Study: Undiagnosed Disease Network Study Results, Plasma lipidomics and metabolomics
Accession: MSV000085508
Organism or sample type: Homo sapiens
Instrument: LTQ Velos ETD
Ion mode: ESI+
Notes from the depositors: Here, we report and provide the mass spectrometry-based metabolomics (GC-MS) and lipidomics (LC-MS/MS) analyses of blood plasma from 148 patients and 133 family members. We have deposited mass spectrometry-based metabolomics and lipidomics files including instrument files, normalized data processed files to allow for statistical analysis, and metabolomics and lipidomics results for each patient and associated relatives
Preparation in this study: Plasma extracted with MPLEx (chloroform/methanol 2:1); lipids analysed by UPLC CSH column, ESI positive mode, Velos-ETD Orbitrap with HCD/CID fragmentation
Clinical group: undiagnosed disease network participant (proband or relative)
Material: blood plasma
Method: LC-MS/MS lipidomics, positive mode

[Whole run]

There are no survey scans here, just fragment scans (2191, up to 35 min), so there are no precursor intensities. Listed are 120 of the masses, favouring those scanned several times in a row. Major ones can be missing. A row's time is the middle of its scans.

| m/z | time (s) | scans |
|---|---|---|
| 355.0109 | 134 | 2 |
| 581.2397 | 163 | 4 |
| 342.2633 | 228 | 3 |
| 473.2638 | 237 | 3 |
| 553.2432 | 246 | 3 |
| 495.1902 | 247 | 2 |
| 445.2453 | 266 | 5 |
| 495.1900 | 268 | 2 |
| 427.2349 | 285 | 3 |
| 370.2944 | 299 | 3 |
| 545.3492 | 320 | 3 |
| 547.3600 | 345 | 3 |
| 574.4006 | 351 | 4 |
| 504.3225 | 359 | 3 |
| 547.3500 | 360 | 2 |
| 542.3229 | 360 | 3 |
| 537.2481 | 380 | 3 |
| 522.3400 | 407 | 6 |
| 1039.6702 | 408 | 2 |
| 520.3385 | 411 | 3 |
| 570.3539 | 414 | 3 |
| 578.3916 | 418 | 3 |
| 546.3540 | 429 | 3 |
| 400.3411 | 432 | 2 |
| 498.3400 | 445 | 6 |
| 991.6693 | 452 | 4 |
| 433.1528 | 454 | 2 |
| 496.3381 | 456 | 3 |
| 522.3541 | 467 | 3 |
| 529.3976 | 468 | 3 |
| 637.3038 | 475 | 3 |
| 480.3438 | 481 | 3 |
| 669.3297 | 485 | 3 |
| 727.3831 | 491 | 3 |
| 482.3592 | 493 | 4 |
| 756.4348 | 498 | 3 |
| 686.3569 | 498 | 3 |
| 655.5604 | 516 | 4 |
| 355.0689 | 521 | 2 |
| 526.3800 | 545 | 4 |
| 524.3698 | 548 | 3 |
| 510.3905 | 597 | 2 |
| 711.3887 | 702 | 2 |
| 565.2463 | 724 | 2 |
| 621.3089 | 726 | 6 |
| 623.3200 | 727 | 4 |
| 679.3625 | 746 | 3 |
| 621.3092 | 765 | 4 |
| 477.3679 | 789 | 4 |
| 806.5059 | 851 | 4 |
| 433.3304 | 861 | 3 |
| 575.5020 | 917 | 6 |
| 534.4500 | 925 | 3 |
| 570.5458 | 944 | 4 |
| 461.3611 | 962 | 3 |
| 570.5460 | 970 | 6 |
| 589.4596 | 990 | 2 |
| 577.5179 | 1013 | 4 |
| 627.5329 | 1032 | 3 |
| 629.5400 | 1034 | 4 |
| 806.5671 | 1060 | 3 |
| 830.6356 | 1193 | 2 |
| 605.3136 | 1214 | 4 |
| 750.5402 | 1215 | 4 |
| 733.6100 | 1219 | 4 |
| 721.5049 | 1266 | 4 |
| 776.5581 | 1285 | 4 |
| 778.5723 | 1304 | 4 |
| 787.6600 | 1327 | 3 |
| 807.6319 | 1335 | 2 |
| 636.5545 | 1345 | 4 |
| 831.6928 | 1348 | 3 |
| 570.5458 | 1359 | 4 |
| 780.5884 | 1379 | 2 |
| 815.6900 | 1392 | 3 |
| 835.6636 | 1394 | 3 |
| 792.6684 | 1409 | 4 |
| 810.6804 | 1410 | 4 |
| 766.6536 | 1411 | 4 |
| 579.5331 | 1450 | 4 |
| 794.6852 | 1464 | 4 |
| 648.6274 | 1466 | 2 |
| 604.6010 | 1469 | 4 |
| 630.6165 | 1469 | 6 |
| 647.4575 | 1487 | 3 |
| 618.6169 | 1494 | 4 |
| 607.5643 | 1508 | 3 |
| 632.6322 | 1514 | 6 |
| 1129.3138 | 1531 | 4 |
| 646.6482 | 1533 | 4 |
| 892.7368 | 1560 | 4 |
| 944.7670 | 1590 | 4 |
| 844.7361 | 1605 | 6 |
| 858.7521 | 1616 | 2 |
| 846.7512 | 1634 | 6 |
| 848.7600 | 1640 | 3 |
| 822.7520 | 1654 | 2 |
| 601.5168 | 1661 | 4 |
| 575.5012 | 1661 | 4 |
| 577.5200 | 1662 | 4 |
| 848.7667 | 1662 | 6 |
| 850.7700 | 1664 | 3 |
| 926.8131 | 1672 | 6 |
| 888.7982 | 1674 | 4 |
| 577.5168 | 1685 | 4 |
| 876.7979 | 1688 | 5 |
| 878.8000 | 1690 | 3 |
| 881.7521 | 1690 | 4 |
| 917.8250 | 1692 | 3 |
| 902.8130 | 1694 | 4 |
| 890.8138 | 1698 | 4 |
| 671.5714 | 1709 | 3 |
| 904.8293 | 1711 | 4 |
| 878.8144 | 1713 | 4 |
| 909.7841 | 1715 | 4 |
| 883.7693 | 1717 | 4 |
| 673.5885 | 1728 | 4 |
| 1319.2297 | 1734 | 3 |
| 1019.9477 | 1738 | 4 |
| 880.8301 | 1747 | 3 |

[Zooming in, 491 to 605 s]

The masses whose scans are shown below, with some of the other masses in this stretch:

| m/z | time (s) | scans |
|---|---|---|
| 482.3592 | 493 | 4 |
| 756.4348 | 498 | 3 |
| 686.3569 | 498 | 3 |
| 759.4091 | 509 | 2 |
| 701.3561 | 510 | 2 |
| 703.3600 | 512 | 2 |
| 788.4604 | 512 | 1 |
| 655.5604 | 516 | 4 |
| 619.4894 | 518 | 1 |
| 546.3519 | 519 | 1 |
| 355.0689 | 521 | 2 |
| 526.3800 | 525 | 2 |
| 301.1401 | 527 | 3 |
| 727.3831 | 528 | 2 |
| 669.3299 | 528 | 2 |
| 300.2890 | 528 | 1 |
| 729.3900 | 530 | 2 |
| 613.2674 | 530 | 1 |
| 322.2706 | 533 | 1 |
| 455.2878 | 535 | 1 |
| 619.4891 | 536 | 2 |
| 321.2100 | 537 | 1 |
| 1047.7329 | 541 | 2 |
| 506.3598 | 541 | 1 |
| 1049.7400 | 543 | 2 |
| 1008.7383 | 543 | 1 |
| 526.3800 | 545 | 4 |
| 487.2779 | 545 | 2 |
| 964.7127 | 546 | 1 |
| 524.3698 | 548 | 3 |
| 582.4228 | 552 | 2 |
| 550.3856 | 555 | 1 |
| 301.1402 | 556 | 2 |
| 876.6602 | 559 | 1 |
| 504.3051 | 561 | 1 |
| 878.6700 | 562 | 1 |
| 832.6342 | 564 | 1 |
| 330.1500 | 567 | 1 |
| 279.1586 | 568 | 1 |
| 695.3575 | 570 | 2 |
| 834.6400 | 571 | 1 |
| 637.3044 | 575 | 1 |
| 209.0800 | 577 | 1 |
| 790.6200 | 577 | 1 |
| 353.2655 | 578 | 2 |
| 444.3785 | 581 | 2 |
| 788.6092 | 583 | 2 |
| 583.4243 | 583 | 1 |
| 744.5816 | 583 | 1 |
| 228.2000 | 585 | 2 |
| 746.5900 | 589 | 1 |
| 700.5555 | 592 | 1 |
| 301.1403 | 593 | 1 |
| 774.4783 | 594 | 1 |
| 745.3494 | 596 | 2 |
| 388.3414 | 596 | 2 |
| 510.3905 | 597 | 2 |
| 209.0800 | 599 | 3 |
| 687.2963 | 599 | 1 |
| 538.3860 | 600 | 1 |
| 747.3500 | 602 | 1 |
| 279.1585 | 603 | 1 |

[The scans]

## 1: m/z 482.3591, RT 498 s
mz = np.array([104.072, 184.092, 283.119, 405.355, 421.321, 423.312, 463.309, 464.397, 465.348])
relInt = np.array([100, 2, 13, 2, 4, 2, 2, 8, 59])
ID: Ion formula probably C24H53NO6P+.

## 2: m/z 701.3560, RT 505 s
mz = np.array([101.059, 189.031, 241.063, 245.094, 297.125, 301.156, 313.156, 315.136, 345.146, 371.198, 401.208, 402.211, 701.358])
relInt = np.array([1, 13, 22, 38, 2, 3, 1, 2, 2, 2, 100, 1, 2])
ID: Ion formula probably C35H59O10P2+. Confidence 0.75.
Annotated peaks: m/z 701.358 precursor | m/z 401.208 C20H34O6P+ | m/z 245.094 C11H18O4P+ | m/z 241.063 C11H14O4P+ | m/z 189.031 C7H10O4P+

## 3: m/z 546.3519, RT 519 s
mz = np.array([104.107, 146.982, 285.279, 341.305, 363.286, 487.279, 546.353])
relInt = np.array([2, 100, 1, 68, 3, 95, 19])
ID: Likely the lipid LPC 18:0 (C26H54NO7P, [M+Na]+). Confidence 0.74.
Annotated peaks: m/z 546.353 precursor | m/z 487.279 C23H45NaO7P+ (C3H9N lost) | m/z 341.305 C21H41O3+ | m/z 146.982 C2H5NaO4P+

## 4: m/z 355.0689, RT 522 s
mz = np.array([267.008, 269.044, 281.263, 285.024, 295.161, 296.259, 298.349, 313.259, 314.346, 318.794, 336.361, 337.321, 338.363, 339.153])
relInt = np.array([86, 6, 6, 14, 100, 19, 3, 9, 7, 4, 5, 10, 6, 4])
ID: Likely siloxane background ion. A better scan would help confirm this. Confidence 0.93.

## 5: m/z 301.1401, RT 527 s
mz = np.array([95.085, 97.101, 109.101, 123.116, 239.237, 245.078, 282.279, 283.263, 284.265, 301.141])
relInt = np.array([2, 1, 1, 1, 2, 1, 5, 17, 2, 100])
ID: Ion formula C16H22NaO4+; adduct and structure open. This ion alone may not settle the call.

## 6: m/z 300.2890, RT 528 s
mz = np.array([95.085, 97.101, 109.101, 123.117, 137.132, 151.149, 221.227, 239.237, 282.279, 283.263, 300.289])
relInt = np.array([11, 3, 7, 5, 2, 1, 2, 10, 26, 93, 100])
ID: [M+H]+ of C18H37NO2; probably Palmitoylethanolamide, CCCCCCCCCCCCCCCC(=O)NCCO or a near isomer. Confidence 0.74. Likely class: Organonitrogen compounds.
Annotated peaks: m/z 300.289 precursor | m/z 283.263 C18H35O2+ (NH3 lost) | m/z 282.279 C18H36NO+ (H2O lost) | m/z 239.237 C16H31O+ (C2H7NO lost) | m/z 123.117 C9H15+ | m/z 109.101 C8H13+ | m/z 95.085 C7H11+

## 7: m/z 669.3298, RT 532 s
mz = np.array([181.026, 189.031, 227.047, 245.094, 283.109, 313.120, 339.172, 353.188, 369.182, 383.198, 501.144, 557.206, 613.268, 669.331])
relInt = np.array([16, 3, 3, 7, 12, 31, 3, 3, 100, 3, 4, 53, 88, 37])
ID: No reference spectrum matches. Tentative formulas, best first: C41H46N2NaO5+ 0.11. Precursor loses C4H8 to 613.268.

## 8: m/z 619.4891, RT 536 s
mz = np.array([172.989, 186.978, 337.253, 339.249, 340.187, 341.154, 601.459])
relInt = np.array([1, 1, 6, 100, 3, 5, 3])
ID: Ion formula probably C36H68NaO6+. Confidence 0.51.
Annotated peaks: m/z 339.249 C18H36NaO4+ | m/z 337.253 C24H33O+

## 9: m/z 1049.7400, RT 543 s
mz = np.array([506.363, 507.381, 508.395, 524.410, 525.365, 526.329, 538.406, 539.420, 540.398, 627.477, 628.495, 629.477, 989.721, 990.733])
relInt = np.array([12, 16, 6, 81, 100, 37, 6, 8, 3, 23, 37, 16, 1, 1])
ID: Ion formula C52H109N2O14P2+; adduct and structure open. The selected precursor is its M+2 isotope peak.

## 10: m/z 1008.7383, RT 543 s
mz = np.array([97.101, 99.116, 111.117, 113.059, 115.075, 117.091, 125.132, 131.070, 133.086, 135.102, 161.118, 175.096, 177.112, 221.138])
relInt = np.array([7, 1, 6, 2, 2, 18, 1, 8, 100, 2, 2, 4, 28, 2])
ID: Tentatively CCCCCCCCCCCCCCCCOCCOCCOCCOCCOCCOCCOCCOCCOCCOCCOCCOCCOCCOCCOCCOCCOCCO or a related isomer (C50H102O18, [M+NH4]+). Confidence 0.52.
Annotated peaks: m/z 177.112 C8H17O4+ | m/z 175.096 C8H15O4+ | m/z 133.086 C6H13O3+ | m/z 131.070 C6H11O3+ | m/z 117.091 C6H13O2+ | m/z 111.117 C8H15+ | m/z 97.101 C7H13+

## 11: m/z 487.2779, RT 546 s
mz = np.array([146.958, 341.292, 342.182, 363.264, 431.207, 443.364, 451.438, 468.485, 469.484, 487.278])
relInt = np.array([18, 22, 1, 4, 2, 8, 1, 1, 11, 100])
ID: Ion formula probably C23H45NaO7P+. A better scan would help confirm this.

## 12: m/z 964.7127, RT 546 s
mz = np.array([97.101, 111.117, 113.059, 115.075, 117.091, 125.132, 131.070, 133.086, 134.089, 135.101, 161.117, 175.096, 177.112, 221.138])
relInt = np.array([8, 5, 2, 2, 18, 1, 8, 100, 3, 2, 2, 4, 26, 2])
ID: Ion C48H102NO17+, likely [M+NH4]+ of C48H98O17; structure open. Confidence 0.83. Likely class: Organooxygen compounds.
Annotated peaks: m/z 177.112 C8H17O4+ | m/z 133.086 C6H13O3+ | m/z 131.070 C6H11O3+ | m/z 117.091 C6H13O2+ | m/z 111.117 C8H15+ | m/z 97.101 C7H13+
Ranked candidates for C48H98O17 [M+NH4]+: CCCCCCCCCCCCCCCCOCCOCCOCCOCCOCCOCCOCCOCCOCCOCCOCCOCCOCCOCCOCCOCCO, p=47% | not listed, p=53%

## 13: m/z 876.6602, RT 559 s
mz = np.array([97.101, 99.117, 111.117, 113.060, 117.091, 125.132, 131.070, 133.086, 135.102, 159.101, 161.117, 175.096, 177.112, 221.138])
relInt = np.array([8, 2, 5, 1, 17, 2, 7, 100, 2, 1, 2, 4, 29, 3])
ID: Ion C44H94NO15+, likely [M+NH4]+ of C44H90O15; structure open. Confidence 0.84. Likely class: Organooxygen compounds.
Annotated peaks: m/z 177.112 C8H17O4+ | m/z 133.086 C6H13O3+ | m/z 131.070 C6H11O3+ | m/z 117.091 C6H13O2+ | m/z 111.117 C8H15+ | m/z 97.101 C7H13+
Ranked candidates for C44H90O15 [M+NH4]+: CCCCCCCCCCCCCCCCOCCOCCOCCOCCOCCOCCOCCOCCOCCOCCOCCOCCOCCOCCO, p=48% | not listed, p=52%

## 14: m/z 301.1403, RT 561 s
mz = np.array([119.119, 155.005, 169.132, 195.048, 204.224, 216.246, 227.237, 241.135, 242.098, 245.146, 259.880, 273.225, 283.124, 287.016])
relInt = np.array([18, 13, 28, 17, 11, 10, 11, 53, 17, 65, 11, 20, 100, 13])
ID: Ion formula probably C16H22NaO4+. A better scan would help confirm this.

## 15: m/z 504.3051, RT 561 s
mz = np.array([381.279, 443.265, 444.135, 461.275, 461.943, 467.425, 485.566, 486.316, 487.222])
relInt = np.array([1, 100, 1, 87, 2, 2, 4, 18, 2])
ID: Ion formula C23H48NNaO7P+; adduct and structure open. A better scan would help confirm this. Some main peaks are unassigned, so the spectrum may be mixed.

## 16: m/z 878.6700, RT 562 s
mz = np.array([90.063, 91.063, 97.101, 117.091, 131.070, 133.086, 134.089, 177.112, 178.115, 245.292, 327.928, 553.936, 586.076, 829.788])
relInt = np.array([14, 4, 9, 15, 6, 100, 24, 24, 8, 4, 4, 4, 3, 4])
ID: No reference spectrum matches. Formula: undetermined. Small ions: 133.086 C6H13O3+, 131.070 C6H11O3+, 97.101 C7H13+.

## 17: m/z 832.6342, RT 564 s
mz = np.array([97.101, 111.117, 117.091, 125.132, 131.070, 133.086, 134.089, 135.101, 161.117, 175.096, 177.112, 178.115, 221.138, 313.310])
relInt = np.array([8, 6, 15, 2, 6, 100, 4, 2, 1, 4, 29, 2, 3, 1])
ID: Tentatively CCCCCCCCCCCCCCCCOCCOCCOCCOCCOCCOCCOCCOCCOCCOCCOCCOCCOCCO or a related isomer (C42H86O14, [M+NH4]+). Confidence 0.56. Likely class: Organooxygen compounds.
Annotated peaks: m/z 177.112 C8H17O4+ | m/z 133.086 C6H13O3+ | m/z 131.070 C6H11O3+ | m/z 117.091 C6H13O2+ | m/z 111.117 C8H15+ | m/z 97.101 C7H13+

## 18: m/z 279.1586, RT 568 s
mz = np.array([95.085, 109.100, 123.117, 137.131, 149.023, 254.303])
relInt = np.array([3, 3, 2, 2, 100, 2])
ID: Tentatively Dibutyl phthalate, CCCCOC(=O)c1ccccc1C(=O)OCCCC or a related isomer (C16H22O4, [M+H]+). Confidence 0.52. Likely class: Benzene and substituted derivatives.
Annotated peaks: m/z 149.023 C8H5O3+

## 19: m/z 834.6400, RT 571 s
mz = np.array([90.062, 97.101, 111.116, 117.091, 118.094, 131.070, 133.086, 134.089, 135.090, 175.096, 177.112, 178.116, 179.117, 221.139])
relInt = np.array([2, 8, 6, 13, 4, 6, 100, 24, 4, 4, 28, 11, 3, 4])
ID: Ion C42H90NO14+, likely [M+NH4]+ of C42H86O14; structure open. The selected precursor is its M+2 isotope peak. Confidence 0.73.

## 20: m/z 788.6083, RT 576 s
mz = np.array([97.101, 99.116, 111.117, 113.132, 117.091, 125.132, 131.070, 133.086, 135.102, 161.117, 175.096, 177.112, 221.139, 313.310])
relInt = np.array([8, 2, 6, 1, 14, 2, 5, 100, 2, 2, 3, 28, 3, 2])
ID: Tentatively CCCCCCCCCCCCCCCCOCCOCCOCCOCCOCCOCCOCCOCCOCCOCCOCCOCCO or a related isomer (C40H82O13, [M+NH4]+). Confidence 0.58. Likely class: Organooxygen compounds.
Annotated peaks: m/z 177.112 C8H17O4+ | m/z 133.086 C6H13O3+ | m/z 131.070 C6H11O3+ | m/z 117.091 C6H13O2+ | m/z 111.117 C8H15+ | m/z 97.101 C7H13+

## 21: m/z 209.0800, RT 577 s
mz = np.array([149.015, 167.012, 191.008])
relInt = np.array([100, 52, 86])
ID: Ion formula probably C11H13O4+. A better scan would help confirm this. Some main peaks are unassigned, so the spectrum may be mixed.

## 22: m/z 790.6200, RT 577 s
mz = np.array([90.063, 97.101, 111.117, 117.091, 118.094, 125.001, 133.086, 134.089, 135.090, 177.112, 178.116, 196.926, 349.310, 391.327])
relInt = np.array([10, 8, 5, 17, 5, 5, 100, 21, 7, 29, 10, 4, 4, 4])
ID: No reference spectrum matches. Formula: undetermined. Small ions: 133.086 C6H13O3+, 117.091 C6H13O2+, 97.101 C7H13+.

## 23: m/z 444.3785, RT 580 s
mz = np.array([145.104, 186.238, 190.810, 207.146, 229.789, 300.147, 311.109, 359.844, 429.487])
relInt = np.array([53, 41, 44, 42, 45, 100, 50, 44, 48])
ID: Ion formula probably C24H50N3O4+. A better scan would help confirm this.

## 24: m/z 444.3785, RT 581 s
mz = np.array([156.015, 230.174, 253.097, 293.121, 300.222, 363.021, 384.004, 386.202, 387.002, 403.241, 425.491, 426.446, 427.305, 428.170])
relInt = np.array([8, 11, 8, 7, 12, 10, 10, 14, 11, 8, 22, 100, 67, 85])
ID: Ion formula probably C24H50N3O4+. A better scan would help confirm this. Some main peaks are unassigned, so the spectrum may be mixed.

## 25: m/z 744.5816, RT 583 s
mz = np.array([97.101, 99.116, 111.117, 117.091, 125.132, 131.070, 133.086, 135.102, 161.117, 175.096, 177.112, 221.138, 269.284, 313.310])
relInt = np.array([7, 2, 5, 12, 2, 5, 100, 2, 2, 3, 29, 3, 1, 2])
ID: Tentatively CCCCCCCCCCCCCCCCOCCOCCOCCOCCOCCOCCOCCOCCOCCOCCOCCO or a related isomer (C38H78O12, [M+NH4]+). Confidence 0.62. Likely class: Organooxygen compounds.
Annotated peaks: m/z 177.112 C8H17O4+ | m/z 133.086 C6H13O3+ | m/z 131.070 C6H11O3+ | m/z 117.091 C6H13O2+ | m/z 111.117 C8H15+ | m/z 97.101 C7H13+

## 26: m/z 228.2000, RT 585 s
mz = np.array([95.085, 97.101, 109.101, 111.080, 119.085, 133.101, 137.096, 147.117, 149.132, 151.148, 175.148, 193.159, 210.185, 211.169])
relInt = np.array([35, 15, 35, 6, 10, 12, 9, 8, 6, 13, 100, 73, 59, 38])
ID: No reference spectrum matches. Formula: undetermined.

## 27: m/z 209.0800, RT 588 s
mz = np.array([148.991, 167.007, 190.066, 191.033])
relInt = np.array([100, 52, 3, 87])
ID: Ion formula probably C11H13O4+. A better scan would help confirm this. Some main peaks are unassigned, so the spectrum may be mixed.

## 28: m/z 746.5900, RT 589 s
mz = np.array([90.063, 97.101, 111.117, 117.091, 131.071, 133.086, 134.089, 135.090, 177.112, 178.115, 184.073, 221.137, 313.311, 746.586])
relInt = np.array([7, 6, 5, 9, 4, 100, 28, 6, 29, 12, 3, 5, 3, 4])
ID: Ion formula probably C38H82NO12+. The selected precursor is its M+2 isotope peak. Confidence 0.73.

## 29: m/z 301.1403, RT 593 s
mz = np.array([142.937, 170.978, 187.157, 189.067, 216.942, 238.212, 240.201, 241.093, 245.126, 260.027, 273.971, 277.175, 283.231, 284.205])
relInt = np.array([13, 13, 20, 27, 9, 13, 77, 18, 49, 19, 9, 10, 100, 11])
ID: Ion formula probably C16H22NaO4+. A better scan would help confirm this.

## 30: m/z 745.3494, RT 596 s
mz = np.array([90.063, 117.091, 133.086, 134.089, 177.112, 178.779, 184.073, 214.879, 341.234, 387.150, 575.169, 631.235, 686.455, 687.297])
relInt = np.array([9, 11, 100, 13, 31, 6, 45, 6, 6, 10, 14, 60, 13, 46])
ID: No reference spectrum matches. Formula: undetermined. Small ions: 133.086 C6H13O3+, 117.091 C6H13O2+.

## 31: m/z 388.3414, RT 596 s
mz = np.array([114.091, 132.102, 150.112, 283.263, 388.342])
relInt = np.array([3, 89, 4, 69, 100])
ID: [M+H]+ of C22H45NO4; probably 2-[bis(2-hydroxyethyl)amino]ethyl hexadecanoate, CCCCCCCCCCCCCCCC(=O)OCCN(CCO)CCO or a near isomer. Confidence 0.71. Likely class: Fatty Acyls.
Annotated peaks: m/z 388.342 precursor | m/z 283.263 C18H35O2+ | m/z 150.112 C6H16NO3+ | m/z 132.102 C6H14NO2+

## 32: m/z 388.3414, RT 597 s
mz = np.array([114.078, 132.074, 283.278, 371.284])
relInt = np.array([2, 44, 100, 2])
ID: Ion formula C22H46NO4+; adduct and structure open. A better scan would help confirm this. Some main peaks are unassigned, so the spectrum may be mixed.

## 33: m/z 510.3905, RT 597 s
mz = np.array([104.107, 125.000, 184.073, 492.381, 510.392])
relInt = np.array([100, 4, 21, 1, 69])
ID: Likely the lipid LPC O-18:0 (C26H56NO6P, [M+H]+). Confidence 0.75.
Annotated peaks: m/z 510.392 precursor | m/z 184.073 C5H15NO4P+ | m/z 125.000 C2H6O4P+ | m/z 104.107 C5H14NO+

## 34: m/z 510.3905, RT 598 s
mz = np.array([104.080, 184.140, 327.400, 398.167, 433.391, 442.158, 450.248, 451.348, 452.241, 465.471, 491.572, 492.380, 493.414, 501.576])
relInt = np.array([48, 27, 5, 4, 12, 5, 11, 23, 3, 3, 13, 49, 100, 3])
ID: Ion formula probably C26H57NO6P+. Some main peaks are unassigned, so the spectrum may be mixed.

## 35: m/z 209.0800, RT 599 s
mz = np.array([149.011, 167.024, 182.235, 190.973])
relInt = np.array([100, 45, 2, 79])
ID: Ion formula probably C11H13O4+. A better scan would help confirm this. Some main peaks are unassigned, so the spectrum may be mixed.

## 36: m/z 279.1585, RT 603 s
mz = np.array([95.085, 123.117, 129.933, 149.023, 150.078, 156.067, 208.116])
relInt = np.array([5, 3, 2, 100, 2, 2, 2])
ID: Tentatively Dibutyl phthalate, CCCCOC(=O)c1ccccc1C(=O)OCCCC or a related isomer (C16H22O4, [M+H]+). Confidence 0.52. Likely class: Benzene and substituted derivatives.
Annotated peaks: m/z 149.023 C8H5O3+ | m/z 95.085 C7H11+

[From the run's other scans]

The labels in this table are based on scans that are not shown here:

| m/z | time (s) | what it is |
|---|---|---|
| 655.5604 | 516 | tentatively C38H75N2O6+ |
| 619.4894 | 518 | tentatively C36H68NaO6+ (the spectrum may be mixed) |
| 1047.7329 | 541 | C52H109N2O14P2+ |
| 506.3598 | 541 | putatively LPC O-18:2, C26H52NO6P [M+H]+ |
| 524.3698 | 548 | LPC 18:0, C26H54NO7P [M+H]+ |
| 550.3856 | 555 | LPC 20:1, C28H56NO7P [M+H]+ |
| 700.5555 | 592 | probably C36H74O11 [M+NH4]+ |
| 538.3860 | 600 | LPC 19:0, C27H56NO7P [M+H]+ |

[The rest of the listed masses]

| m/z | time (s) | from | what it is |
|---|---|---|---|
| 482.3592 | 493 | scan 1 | tentatively C24H53NO6P+ |
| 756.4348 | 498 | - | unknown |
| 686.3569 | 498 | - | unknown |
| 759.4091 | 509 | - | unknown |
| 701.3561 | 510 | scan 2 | tentatively C35H59O10P2+ |
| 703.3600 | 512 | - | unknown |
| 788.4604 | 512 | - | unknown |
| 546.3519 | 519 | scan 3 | likely LPC 18:0, C26H54NO7P [M+Na]+ |
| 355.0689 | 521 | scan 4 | probably a siloxane background ion |
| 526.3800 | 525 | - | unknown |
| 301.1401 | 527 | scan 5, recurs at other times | probably C16H22NaO4+ (perhaps background, or a peak's tail) |
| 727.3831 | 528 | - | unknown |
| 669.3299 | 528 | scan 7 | unknown |
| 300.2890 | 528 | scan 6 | likely Palmitoylethanolamide or an isomer, C18H37NO2 [M+H]+ |
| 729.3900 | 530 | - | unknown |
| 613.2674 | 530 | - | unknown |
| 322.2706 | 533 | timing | probably [M+Na]+ of the molecule that gives 300.2890 (likely Palmitoylethanolamide or an isomer) |
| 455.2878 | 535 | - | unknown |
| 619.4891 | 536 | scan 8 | tentatively C36H68NaO6+ |
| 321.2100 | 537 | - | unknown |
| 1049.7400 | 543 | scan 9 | perhaps an isotope peak of C52H109N2O14P2+ |
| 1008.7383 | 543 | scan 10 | tentatively CCCCCCCCCCCCCCCCOCCOCCOCCOCCOCCOCCOCCOCCOCCOCCOCCOCCOCCOCCOCCOCCOCCO or an isomer, C50H102O18 [M+NH4]+, usually a lab contaminant |
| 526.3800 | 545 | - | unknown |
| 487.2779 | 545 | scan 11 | tentatively C23H45NaO7P+ |
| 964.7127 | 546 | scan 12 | probably C48H98O17 [M+NH4]+ |
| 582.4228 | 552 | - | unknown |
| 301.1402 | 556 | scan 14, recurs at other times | tentatively C16H22NaO4+ (perhaps background, or a peak's tail) |
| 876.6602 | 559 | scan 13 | probably C44H90O15 [M+NH4]+ |
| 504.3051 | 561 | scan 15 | probably C23H48NNaO7P+ (the spectrum may be mixed) |
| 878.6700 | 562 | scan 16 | unknown |
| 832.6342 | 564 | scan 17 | tentatively CCCCCCCCCCCCCCCCOCCOCCOCCOCCOCCOCCOCCOCCOCCOCCOCCOCCOCCO or an isomer, C42H86O14 [M+NH4]+, usually a lab contaminant |
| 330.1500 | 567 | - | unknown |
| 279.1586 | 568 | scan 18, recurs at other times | tentatively Dibutyl phthalate or an isomer, C16H22O4 [M+H]+, usually a lab contaminant (perhaps background, or a peak's tail) |
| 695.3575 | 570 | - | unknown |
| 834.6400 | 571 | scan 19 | perhaps an isotope peak of C42H90NO14+ |
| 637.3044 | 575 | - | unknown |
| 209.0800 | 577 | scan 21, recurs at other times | tentatively C11H13O4+ (the spectrum may be mixed) (perhaps background, or a peak's tail) |
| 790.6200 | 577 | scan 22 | unknown |
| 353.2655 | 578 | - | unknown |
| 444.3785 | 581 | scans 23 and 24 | tentatively C24H50N3O4+ |
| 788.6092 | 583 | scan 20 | tentatively CCCCCCCCCCCCCCCCOCCOCCOCCOCCOCCOCCOCCOCCOCCOCCOCCOCCO or an isomer, C40H82O13 [M+NH4]+, usually a lab contaminant |
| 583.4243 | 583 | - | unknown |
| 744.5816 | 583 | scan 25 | tentatively CCCCCCCCCCCCCCCCOCCOCCOCCOCCOCCOCCOCCOCCOCCOCCOCCO or an isomer, C38H78O12 [M+NH4]+, usually a lab contaminant |
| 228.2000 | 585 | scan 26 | unknown |
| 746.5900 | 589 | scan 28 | perhaps an isotope peak of C38H82NO12+ |
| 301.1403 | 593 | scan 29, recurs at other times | tentatively C16H22NaO4+ (perhaps background, or a peak's tail) |
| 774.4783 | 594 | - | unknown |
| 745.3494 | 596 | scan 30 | unknown |
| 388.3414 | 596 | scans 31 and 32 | likely 2-[bis(2-hydroxyethyl)amino]ethyl hexadecanoate or an isomer, C22H45NO4 [M+H]+, usually a lab contaminant |
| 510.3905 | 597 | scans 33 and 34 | likely LPC O-18:0, C26H56NO6P [M+H]+ |
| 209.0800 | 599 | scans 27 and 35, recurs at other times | tentatively C11H13O4+ (the spectrum may be mixed) (perhaps background, or a peak's tail) |
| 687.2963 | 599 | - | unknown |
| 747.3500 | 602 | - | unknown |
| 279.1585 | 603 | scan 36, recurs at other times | tentatively Dibutyl phthalate or an isomer, C16H22O4 [M+H]+, usually a lab contaminant (perhaps background, or a peak's tail) |

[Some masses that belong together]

- At 528 s, 2 masses probably come from one molecule, likely Palmitoylethanolamide or an isomer (C18H37NO2): 300.2890 [M+H]+ and 322.2706 [M+Na]+.